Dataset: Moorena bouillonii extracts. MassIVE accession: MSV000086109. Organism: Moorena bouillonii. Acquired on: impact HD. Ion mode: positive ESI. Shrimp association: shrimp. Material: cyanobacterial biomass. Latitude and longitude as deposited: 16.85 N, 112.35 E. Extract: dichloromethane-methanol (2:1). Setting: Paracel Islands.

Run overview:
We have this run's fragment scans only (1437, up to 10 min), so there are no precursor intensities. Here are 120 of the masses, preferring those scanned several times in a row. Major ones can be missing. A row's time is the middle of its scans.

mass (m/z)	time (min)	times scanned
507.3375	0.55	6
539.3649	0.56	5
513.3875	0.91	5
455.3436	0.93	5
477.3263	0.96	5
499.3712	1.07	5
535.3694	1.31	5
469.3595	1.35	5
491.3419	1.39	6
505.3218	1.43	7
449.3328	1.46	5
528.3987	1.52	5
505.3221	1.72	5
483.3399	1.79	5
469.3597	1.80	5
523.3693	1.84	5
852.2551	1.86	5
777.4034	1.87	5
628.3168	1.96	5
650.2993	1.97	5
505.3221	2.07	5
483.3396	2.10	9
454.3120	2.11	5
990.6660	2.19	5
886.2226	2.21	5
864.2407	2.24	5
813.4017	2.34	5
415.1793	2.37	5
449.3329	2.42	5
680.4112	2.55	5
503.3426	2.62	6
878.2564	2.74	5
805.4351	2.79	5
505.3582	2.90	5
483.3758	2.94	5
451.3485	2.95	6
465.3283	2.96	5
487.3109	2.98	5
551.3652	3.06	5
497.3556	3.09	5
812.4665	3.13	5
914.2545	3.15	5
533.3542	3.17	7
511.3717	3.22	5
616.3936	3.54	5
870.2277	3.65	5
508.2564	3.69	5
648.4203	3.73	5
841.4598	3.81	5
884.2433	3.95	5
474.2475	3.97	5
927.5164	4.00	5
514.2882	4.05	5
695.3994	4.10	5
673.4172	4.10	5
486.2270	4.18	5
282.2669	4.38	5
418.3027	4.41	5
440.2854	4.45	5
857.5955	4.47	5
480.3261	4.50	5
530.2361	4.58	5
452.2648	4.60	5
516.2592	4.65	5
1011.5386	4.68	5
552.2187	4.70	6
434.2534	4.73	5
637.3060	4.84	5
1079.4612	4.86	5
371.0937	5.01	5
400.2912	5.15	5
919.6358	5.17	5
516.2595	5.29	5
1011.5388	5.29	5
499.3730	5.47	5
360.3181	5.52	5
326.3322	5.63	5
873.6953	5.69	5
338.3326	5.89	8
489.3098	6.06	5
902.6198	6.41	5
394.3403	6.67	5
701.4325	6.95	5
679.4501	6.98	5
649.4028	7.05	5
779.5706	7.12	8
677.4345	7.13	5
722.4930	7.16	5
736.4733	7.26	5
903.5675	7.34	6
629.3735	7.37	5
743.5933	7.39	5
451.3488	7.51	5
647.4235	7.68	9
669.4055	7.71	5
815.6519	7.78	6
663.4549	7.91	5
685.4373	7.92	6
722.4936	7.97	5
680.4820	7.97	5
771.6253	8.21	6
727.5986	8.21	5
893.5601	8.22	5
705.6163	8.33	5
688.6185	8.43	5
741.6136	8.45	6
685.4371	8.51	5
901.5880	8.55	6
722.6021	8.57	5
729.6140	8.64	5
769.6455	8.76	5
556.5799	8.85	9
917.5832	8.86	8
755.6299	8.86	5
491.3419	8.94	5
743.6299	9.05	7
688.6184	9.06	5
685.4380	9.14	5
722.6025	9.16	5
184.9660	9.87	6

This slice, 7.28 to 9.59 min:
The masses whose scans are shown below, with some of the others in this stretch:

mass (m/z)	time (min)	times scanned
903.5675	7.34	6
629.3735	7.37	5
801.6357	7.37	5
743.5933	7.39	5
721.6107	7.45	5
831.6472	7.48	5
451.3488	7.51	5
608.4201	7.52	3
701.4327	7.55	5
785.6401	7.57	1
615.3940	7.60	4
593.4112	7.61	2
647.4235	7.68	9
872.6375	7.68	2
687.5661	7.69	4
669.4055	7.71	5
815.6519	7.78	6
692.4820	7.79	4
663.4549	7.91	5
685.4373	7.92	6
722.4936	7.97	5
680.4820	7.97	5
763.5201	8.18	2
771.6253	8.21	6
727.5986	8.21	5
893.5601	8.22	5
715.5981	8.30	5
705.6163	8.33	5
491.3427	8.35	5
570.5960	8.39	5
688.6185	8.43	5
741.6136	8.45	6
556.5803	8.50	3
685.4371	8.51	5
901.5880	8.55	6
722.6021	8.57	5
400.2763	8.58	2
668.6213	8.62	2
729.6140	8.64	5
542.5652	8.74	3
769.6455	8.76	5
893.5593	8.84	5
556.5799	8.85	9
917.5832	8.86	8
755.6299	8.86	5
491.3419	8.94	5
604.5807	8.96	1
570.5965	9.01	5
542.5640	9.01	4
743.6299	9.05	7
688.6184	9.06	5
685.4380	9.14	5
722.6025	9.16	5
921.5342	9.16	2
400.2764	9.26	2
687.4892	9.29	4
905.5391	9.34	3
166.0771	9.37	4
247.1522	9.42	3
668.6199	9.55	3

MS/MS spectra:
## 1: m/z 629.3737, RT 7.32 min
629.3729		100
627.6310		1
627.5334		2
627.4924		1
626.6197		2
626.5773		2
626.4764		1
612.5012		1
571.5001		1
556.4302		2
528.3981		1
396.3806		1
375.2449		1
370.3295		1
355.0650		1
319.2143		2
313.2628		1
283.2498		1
Best ion formula, uncertain: C38H55NaO4P+. Another ion of the same compound would help confirm this.

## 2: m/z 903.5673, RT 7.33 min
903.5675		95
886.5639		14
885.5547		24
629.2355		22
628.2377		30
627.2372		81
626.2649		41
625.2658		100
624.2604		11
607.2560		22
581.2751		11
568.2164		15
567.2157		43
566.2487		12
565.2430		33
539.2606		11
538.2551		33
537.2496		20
Best ion formula, uncertain: C55H75N4O7+. This spectrum alone may not be enough to confirm it.

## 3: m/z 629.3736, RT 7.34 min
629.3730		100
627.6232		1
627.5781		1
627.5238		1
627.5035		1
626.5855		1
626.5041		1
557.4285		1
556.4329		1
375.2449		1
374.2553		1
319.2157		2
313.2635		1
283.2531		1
Best ion formula, uncertain: C38H55NaO4P+. Another ion of the same compound would help confirm this.

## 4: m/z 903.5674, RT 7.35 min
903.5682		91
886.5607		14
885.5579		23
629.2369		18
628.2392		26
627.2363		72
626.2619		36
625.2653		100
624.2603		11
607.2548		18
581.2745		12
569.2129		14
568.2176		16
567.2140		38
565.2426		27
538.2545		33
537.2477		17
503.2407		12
Best ion formula, uncertain: C55H75N4O7+. This spectrum alone may not be enough to confirm it.
Peaks: 503.2407 C29H33N3O5+•; 538.2545 C29H36N3O7+; 565.2426 C33H33N4O5+; 567.2140 C33H31N2O7+; 581.2745 C34H37N4O5+; 607.2548 C35H35N4O6+; 624.2603 C35H36N4O7+•; 625.2653 C35H37N4O7+; 886.5607 C55H74N4O6+•; 903.5682 C55H75N4O7+ precursor

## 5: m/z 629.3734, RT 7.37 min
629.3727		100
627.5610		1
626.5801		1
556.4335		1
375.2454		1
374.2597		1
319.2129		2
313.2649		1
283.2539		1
Best ion formula, uncertain: C38H55NaO4P+. Another ion of the same compound would help confirm this.

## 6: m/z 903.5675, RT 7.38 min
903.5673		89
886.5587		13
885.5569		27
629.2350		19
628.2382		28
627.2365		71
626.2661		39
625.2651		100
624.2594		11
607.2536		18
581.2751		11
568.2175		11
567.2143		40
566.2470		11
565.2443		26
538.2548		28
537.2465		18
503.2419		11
Best ion formula, uncertain: C55H75N4O7+. This spectrum alone may not be enough to confirm it.
Peaks: 503.2419 C31H35O6+; 537.2465 C29H35N3O7+•; 538.2548 C29H36N3O7+; 565.2443 C33H33N4O5+; 567.2143 C33H31N2O7+; 581.2751 C34H37N4O5+; 607.2536 C35H35N4O6+; 624.2594 C35H36N4O7+•; 625.2651 C35H37N4O7+; 903.5673 C55H75N4O7+ precursor
Ranked candidates for C55H74N4O7 [M+H]+: C=Cc1c(C)c2cc3nc(c4c5nc(cc6[nH]c(cc1[nH]2)c(C)c6CC)C(C)=C5C(=O)OC4(O)C(=O)OC)C(CCC(=O)OCC=C(C)CCCC(C)CCCC(C)CCCC(C)C)C3C (10%); none of these (90%)

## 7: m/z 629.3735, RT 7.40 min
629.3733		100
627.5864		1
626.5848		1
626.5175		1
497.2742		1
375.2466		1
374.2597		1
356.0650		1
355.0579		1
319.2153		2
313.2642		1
Best ion formula, uncertain: C38H55NaO4P+. Another ion of the same compound would help confirm this.

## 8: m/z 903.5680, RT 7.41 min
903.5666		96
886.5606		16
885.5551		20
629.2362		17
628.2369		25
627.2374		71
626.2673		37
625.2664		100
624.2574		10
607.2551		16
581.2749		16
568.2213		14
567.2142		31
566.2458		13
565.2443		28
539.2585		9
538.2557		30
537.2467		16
Best ion formula, uncertain: C55H75N4O7+. This spectrum alone may not be enough to confirm it.
Peaks: 537.2467 C29H35N3O7+•; 538.2557 C29H36N3O7+; 565.2443 C33H33N4O5+; 567.2142 C33H31N2O7+; 568.2213 C33H32N2O7+•; 581.2749 C34H37N4O5+; 607.2551 C35H35N4O6+; 625.2664 C35H37N4O7+; 885.5551 C55H73N4O6+ (H2O lost); 886.5606 C55H74N4O6+•; 903.5666 C55H75N4O7+ precursor

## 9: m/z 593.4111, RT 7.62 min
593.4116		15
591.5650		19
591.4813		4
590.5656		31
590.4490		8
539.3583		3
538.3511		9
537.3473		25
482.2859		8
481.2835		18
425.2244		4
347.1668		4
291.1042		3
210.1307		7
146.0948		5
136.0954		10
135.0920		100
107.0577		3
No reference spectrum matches. No formula scored well. Losses from the precursor: C4H8 to 537.3473. Small ions: 135.0920 C8H11N2+.

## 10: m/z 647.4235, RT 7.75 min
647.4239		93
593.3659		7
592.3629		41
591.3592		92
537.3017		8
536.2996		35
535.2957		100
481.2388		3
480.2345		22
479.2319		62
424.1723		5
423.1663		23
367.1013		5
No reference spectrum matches. Ranked ion formulas (unconfirmed): C30H63O14+ 0.45. Losses from the precursor: C4H8 to 591.3592.

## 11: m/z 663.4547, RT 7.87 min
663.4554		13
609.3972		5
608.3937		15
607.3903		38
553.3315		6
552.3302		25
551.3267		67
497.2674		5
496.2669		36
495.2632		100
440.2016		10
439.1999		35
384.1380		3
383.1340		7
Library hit: Tris(2,4-di-tert-butylphenyl)phosphate; C42H63O4P; [M+H]+; CC(C)(C)c1cc(C(C)(C)C)ccc1OP(=O)(Oc1ccc(C(C)(C)C)cc1C(C)(C)C)Oc1ccc(C(C)(C)C)cc1C(C)(C)C. Compound class: Organic phosphoric acids and derivatives.
Peaks: 551.3267 C34H48O4P+ (C8H16 lost); 607.3903 C38H56O4P+ (C4H8 lost); 663.4554 C42H64O4P+ precursor

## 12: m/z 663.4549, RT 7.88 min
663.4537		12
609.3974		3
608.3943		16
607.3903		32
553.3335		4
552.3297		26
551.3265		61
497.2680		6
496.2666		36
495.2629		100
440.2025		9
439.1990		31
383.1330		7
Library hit: Tris(2,4-di-tert-butylphenyl)phosphate; C42H63O4P; [M+H]+; CC(C)(C)c1ccc(OP(=O)(Oc2ccc(C(C)(C)C)cc2C(C)(C)C)Oc2ccc(C(C)(C)C)cc2C(C)(C)C)c(C(C)(C)C)c1. (Organic phosphoric acids and derivatives).
Peaks: 551.3265 C34H48O4P+ (C8H16 lost); 607.3903 C38H56O4P+ (C4H8 lost); 663.4537 C42H64O4P+ precursor

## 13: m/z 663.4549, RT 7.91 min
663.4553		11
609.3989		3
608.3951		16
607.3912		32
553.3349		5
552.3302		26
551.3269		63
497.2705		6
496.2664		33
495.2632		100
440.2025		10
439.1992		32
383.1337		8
Neutral formula C42H63O4P ([M+H]+); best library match Tris(2,4-di-tert-butylphenyl)phosphate, SMILES CC(C)(C)c1ccc(OP(=O)(Oc2ccc(C(C)(C)C)cc2C(C)(C)C)Oc2ccc(C(C)(C)C)cc2C(C)(C)C)c(C(C)(C)C)c1. (Organic acids and derivatives / Organic phosphoric acids and derivatives).
Peaks: 551.3269 C34H48O4P+ (C8H16 lost); 607.3912 C38H56O4P+ (C4H8 lost); 663.4553 C42H64O4P+ precursor

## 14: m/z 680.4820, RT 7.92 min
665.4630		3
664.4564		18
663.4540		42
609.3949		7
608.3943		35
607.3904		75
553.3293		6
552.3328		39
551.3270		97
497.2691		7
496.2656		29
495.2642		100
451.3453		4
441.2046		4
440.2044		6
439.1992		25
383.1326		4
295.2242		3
Elutes with scan 11, and together they fit one molecule, C42H63O4P, as [M+H]+ there and [M+NH4]+ here. [M+NH4]+ of C42H63O4P, probably Tris(2,4-di-tert-butylphenyl)phosphate, CC(C)(C)c1ccc(OP(=O)(Oc2ccc(C(C)(C)C)cc2C(C)(C)C)Oc2ccc(C(C)(C)C)cc2C(C)(C)C)c(C(C)(C)C)c1. Class: Organic phosphoric acids and derivatives.
Peaks: 495.2642 C30H40O4P+ (C12H27N lost); 551.3270 C34H48O4P+ (C8H19N lost); 607.3904 C38H56O4P+ (C4H11N lost); 663.4540 C42H64O4P+ (NH3 lost)
Ranked candidates for C42H63O4P [M+NH4]+: Tris(2,4-di-tert-butylphenyl)phosphate, CC(C)(C)c1ccc(OP(=O)(Oc2ccc(C(C)(C)C)cc2C(C)(C)C)Oc2ccc(C(C)(C)C)cc2C(C)(C)C)c(C(C)(C)C)c1 (80%); none of these (20%)

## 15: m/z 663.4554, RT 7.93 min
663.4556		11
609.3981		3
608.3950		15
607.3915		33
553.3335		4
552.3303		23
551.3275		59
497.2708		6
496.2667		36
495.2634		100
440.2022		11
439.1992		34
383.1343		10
C42H63O4P, seen as [M+H]+. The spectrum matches Tris(2,4-di-tert-butylphenyl)phosphate, CC(C)(C)c1ccc(OP(=O)(Oc2ccc(C(C)(C)C)cc2C(C)(C)C)Oc2ccc(C(C)(C)C)cc2C(C)(C)C)c(C(C)(C)C)c1 (MSI level 2). Class: Organic phosphoric acids and derivatives.
Peaks: 551.3275 C34H48O4P+ (C8H16 lost); 607.3915 C38H56O4P+ (C4H8 lost); 663.4556 C42H64O4P+ precursor

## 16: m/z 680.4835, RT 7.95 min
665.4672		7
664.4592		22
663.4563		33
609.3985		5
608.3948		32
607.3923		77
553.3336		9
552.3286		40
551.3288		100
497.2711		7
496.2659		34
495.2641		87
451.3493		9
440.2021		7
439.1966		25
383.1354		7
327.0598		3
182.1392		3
Elutes with scan 11, and together they fit one molecule, C42H63O4P, as [M+H]+ there and [M+NH4]+ here. [M+NH4]+ of C42H63O4P, probably Tris(2,4-di-tert-butylphenyl)phosphate, CC(C)(C)c1ccc(OP(=O)(Oc2ccc(C(C)(C)C)cc2C(C)(C)C)Oc2ccc(C(C)(C)C)cc2C(C)(C)C)c(C(C)(C)C)c1. Class: Organic phosphoric acids and derivatives.
Peaks: 495.2641 C30H40O4P+ (C12H27N lost); 551.3288 C34H48O4P+ (C8H19N lost); 607.3923 C38H56O4P+ (C4H11N lost); 664.4592 C42H65O4P+•
Ranked candidates for C42H63O4P [M+NH4]+: Tris(2,4-di-tert-butylphenyl)phosphate, CC(C)(C)c1ccc(OP(=O)(Oc2ccc(C(C)(C)C)cc2C(C)(C)C)Oc2ccc(C(C)(C)C)cc2C(C)(C)C)c(C(C)(C)C)c1 (80%); none of these (20%)

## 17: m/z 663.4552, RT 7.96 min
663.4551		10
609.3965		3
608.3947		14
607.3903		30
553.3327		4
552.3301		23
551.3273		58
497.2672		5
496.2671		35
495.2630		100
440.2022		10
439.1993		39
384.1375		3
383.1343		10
Neutral formula C42H63O4P ([M+H]+); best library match Tris(2,4-di-tert-butylphenyl)phosphate, SMILES CC(C)(C)c1ccc(OP(=O)(Oc2ccc(C(C)(C)C)cc2C(C)(C)C)Oc2ccc(C(C)(C)C)cc2C(C)(C)C)c(C(C)(C)C)c1. Compound class: Organic acids and derivatives > Organic phosphoric acids and derivatives.
Peaks: 551.3273 C34H48O4P+ (C8H16 lost); 607.3903 C38H56O4P+ (C4H8 lost); 663.4551 C42H64O4P+ precursor

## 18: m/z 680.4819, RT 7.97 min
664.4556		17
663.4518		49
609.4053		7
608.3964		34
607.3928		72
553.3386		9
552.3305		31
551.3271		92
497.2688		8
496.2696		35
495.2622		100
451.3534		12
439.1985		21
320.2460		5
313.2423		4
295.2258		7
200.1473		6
Appears at about the same time as scan 11, and the two masses fit one molecule, C42H63O4P, as [M+H]+ there and [M+NH4]+ here. The ion is then C42H67NO4P+.

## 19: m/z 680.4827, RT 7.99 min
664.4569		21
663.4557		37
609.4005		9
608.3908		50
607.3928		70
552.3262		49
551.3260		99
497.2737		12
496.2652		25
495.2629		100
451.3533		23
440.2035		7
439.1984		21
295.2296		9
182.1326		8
Elutes with scan 11, and together they fit one molecule, C42H63O4P, as [M+H]+ there and [M+NH4]+ here. So this ion is probably C42H67NO4P+.

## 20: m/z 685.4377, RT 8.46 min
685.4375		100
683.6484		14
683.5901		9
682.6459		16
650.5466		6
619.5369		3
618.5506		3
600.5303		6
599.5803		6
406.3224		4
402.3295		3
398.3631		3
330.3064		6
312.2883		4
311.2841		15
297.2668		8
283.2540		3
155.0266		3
Composition C42H63NaO4P+; not identified further. Another ion of the same compound would help confirm this.

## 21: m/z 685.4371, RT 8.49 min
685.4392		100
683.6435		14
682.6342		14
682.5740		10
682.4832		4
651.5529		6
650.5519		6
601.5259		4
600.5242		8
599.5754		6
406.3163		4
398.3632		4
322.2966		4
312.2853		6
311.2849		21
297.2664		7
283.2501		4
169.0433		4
Composition C42H63NaO4P+; not identified further. Another ion of the same compound would help confirm this.

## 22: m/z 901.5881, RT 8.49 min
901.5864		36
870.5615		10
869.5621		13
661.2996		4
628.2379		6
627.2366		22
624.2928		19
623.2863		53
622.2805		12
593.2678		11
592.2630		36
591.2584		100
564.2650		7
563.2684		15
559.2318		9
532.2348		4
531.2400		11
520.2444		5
Best ion formula, uncertain: C56H77N4O6+. This scan alone may not settle the call.
Peaks: 520.2444 C29H34N3O6+; 531.2400 C33H31N4O3+; 559.2318 C34H31N4O4+; 563.2684 C36H37NO5+•; 591.2584 C35H35N4O5+; 622.2805 C36H38N4O6+•; 623.2863 C36H39N4O6+; 624.2928 C36H40N4O6+•; 661.2996 C39H41N4O6+; 901.5864 C56H77N4O6+ precursor

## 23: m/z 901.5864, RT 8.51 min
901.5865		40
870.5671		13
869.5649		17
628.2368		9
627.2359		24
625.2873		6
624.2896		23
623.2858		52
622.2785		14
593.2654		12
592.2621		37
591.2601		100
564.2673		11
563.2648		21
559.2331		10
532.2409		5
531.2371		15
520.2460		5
Likely formula C56H76N4O6 ([M+H]+, ion C56H77N4O6+). Class: Tetrapyrroles and derivatives. This scan alone may not settle the call.
Peaks: 520.2460 C29H34N3O6+; 559.2331 C34H31N4O4+; 563.2648 C34H35N4O4+; 591.2601 C35H35N4O5+; 622.2785 C36H38N4O6+•; 623.2858 C36H39N4O6+; 870.5671 C55H74N4O5+•

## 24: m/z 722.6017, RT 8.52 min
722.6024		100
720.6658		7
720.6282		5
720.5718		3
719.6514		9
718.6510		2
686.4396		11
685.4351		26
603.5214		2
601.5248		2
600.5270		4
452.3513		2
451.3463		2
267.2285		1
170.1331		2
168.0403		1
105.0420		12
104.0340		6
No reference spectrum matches. No formula scored well. Small ions: 168.0403 C6H6N3O3+, 104.0340 C3H6NO3+.

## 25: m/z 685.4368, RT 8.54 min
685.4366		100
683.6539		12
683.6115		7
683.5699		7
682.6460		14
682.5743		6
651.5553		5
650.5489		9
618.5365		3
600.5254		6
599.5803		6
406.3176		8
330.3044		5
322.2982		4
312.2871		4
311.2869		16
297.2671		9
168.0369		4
Composition C42H63NaO4P+; not identified further. Another ion of the same compound would help confirm this.

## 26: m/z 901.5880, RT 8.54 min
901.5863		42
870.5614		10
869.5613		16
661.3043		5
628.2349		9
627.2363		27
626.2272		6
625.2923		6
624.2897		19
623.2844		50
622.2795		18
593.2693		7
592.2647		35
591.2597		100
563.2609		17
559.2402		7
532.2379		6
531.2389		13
Best ion formula, uncertain: C56H77N4O6+. This scan alone may not settle the call.
Peaks: 531.2389 C33H31N4O3+; 591.2597 C35H35N4O5+; 622.2795 C36H38N4O6+•; 623.2844 C36H39N4O6+; 661.3043 C39H41N4O6+; 901.5863 C56H77N4O6+ precursor

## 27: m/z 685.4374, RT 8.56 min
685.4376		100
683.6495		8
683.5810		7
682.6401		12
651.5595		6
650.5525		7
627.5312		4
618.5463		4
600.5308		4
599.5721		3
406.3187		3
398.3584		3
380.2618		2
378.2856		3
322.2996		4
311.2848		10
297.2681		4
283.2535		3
Composition C42H63NaO4P+; not identified further. Another ion of the same compound would help confirm this.

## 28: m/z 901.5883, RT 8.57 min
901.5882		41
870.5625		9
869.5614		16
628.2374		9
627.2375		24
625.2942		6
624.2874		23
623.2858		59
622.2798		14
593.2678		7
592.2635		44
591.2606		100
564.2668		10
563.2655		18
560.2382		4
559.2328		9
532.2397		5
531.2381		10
Best ion formula, uncertain: C56H77N4O6+. This scan alone may not settle the call.
Peaks: 531.2381 C33H31N4O3+; 559.2328 C34H31N4O4+; 563.2655 C34H35N4O4+; 591.2606 C35H35N4O5+; 622.2798 C36H38N4O6+•; 623.2858 C36H39N4O6+; 901.5882 C56H77N4O6+ precursor

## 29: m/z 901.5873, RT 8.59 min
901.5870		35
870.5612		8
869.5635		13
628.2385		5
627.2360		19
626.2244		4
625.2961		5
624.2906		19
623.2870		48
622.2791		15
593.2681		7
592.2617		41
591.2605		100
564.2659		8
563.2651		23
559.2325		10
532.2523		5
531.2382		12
Best ion formula, uncertain: C56H77N4O6+. This scan alone may not settle the call.
Peaks: 531.2382 C33H31N4O3+; 559.2325 C34H31N4O4+; 563.2651 C34H35N4O4+; 591.2605 C35H35N4O5+; 622.2791 C36H38N4O6+•; 623.2870 C36H39N4O6+; 901.5870 C56H77N4O6+ precursor

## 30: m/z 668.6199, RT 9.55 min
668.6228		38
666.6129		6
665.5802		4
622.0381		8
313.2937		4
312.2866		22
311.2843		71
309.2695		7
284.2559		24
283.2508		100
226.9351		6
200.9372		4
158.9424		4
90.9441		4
Best ion formula, uncertain: C41H82NO5+. This spectrum alone may not be enough to confirm it.

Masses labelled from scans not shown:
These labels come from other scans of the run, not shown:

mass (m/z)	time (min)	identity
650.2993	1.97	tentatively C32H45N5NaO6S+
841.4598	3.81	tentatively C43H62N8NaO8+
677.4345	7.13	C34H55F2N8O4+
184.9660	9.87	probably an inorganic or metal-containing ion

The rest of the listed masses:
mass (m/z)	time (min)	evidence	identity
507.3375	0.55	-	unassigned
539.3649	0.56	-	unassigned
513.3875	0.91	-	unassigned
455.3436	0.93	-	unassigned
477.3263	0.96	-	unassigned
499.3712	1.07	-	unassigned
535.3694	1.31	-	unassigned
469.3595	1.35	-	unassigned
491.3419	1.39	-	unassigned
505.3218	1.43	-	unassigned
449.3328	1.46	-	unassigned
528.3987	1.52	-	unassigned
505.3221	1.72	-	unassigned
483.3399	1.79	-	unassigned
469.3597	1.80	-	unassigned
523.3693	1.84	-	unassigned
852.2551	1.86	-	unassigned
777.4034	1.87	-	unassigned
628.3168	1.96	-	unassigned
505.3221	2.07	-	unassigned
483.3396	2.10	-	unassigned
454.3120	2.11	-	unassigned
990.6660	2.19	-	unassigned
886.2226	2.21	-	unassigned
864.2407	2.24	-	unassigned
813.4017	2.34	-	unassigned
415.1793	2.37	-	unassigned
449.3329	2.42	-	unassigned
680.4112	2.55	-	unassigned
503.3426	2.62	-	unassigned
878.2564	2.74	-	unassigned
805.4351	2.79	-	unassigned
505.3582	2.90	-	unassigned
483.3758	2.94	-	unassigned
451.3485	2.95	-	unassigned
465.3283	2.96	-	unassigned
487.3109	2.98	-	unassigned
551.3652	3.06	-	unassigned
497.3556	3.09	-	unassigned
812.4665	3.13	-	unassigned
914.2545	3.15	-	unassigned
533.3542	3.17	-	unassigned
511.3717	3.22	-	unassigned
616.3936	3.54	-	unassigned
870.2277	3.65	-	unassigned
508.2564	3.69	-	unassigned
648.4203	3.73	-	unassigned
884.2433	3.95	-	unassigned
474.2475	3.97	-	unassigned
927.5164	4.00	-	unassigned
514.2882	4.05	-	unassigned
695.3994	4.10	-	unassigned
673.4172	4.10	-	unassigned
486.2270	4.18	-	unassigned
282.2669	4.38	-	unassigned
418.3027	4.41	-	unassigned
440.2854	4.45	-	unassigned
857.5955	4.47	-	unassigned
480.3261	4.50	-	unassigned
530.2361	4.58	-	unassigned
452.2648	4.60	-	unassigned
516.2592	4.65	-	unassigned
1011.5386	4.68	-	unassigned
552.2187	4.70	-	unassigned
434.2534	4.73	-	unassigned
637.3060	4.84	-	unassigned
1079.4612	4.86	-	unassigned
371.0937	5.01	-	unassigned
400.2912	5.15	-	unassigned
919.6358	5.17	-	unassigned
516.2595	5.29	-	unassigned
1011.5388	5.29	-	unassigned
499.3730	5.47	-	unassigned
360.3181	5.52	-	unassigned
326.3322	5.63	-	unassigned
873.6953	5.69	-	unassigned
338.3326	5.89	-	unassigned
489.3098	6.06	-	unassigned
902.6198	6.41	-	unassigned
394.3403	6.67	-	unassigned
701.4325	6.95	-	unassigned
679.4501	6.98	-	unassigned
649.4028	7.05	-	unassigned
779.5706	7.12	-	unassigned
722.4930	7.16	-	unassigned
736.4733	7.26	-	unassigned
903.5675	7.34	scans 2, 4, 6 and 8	tentatively C55H75N4O7+
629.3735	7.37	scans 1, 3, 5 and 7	tentatively C38H55NaO4P+
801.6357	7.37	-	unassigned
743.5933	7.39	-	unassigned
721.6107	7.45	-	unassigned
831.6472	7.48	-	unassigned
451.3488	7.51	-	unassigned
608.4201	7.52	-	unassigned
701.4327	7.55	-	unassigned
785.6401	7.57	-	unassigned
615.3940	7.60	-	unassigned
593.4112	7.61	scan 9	unassigned
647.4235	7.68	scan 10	unassigned
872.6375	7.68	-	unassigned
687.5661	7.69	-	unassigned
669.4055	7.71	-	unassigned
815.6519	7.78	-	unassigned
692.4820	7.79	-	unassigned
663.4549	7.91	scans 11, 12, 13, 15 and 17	putatively Tris(2,4-di-tert-butylphenyl)phosphate, C42H63O4P [M+H]+, usually a lab contaminant
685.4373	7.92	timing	probably [M+Na]+ of the molecule that gives 663.4549 (putatively Tris(2,4-di-tert-butylphenyl)phosphate), usually a lab contaminant
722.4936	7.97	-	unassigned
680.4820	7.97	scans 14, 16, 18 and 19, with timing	probably [M+NH4]+ of the molecule that gives 663.4549 (putatively Tris(2,4-di-tert-butylphenyl)phosphate), usually a lab contaminant
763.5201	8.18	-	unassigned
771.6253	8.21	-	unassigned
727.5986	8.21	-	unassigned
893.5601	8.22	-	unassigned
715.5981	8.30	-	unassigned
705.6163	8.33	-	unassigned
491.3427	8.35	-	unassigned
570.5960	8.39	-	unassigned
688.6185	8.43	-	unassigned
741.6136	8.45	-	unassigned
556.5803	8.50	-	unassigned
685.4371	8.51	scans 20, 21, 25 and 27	probably C42H63NaO4P+
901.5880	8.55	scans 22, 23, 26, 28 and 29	probably C56H76N4O6 [M+H]+
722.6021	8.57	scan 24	unassigned
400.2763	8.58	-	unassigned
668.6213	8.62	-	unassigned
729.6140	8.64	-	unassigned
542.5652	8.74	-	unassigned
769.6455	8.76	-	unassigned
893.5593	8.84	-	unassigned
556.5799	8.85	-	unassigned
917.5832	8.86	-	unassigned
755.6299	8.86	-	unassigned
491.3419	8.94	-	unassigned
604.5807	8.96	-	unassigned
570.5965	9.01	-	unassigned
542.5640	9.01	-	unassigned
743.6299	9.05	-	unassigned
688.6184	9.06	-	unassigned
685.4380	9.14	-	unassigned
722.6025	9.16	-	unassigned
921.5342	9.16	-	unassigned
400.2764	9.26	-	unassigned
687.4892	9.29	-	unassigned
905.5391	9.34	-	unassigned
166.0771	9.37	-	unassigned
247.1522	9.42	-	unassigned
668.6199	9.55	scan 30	tentatively C41H82NO5+

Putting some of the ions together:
- At 7.91 min, 3 masses probably come from one molecule, putatively Tris(2,4-di-tert-butylphenyl)phosphate (C42H63O4P), usually a lab contaminant: 663.4549 [M+H]+, 685.4373 [M+Na]+ and 680.4820 [M+NH4]+.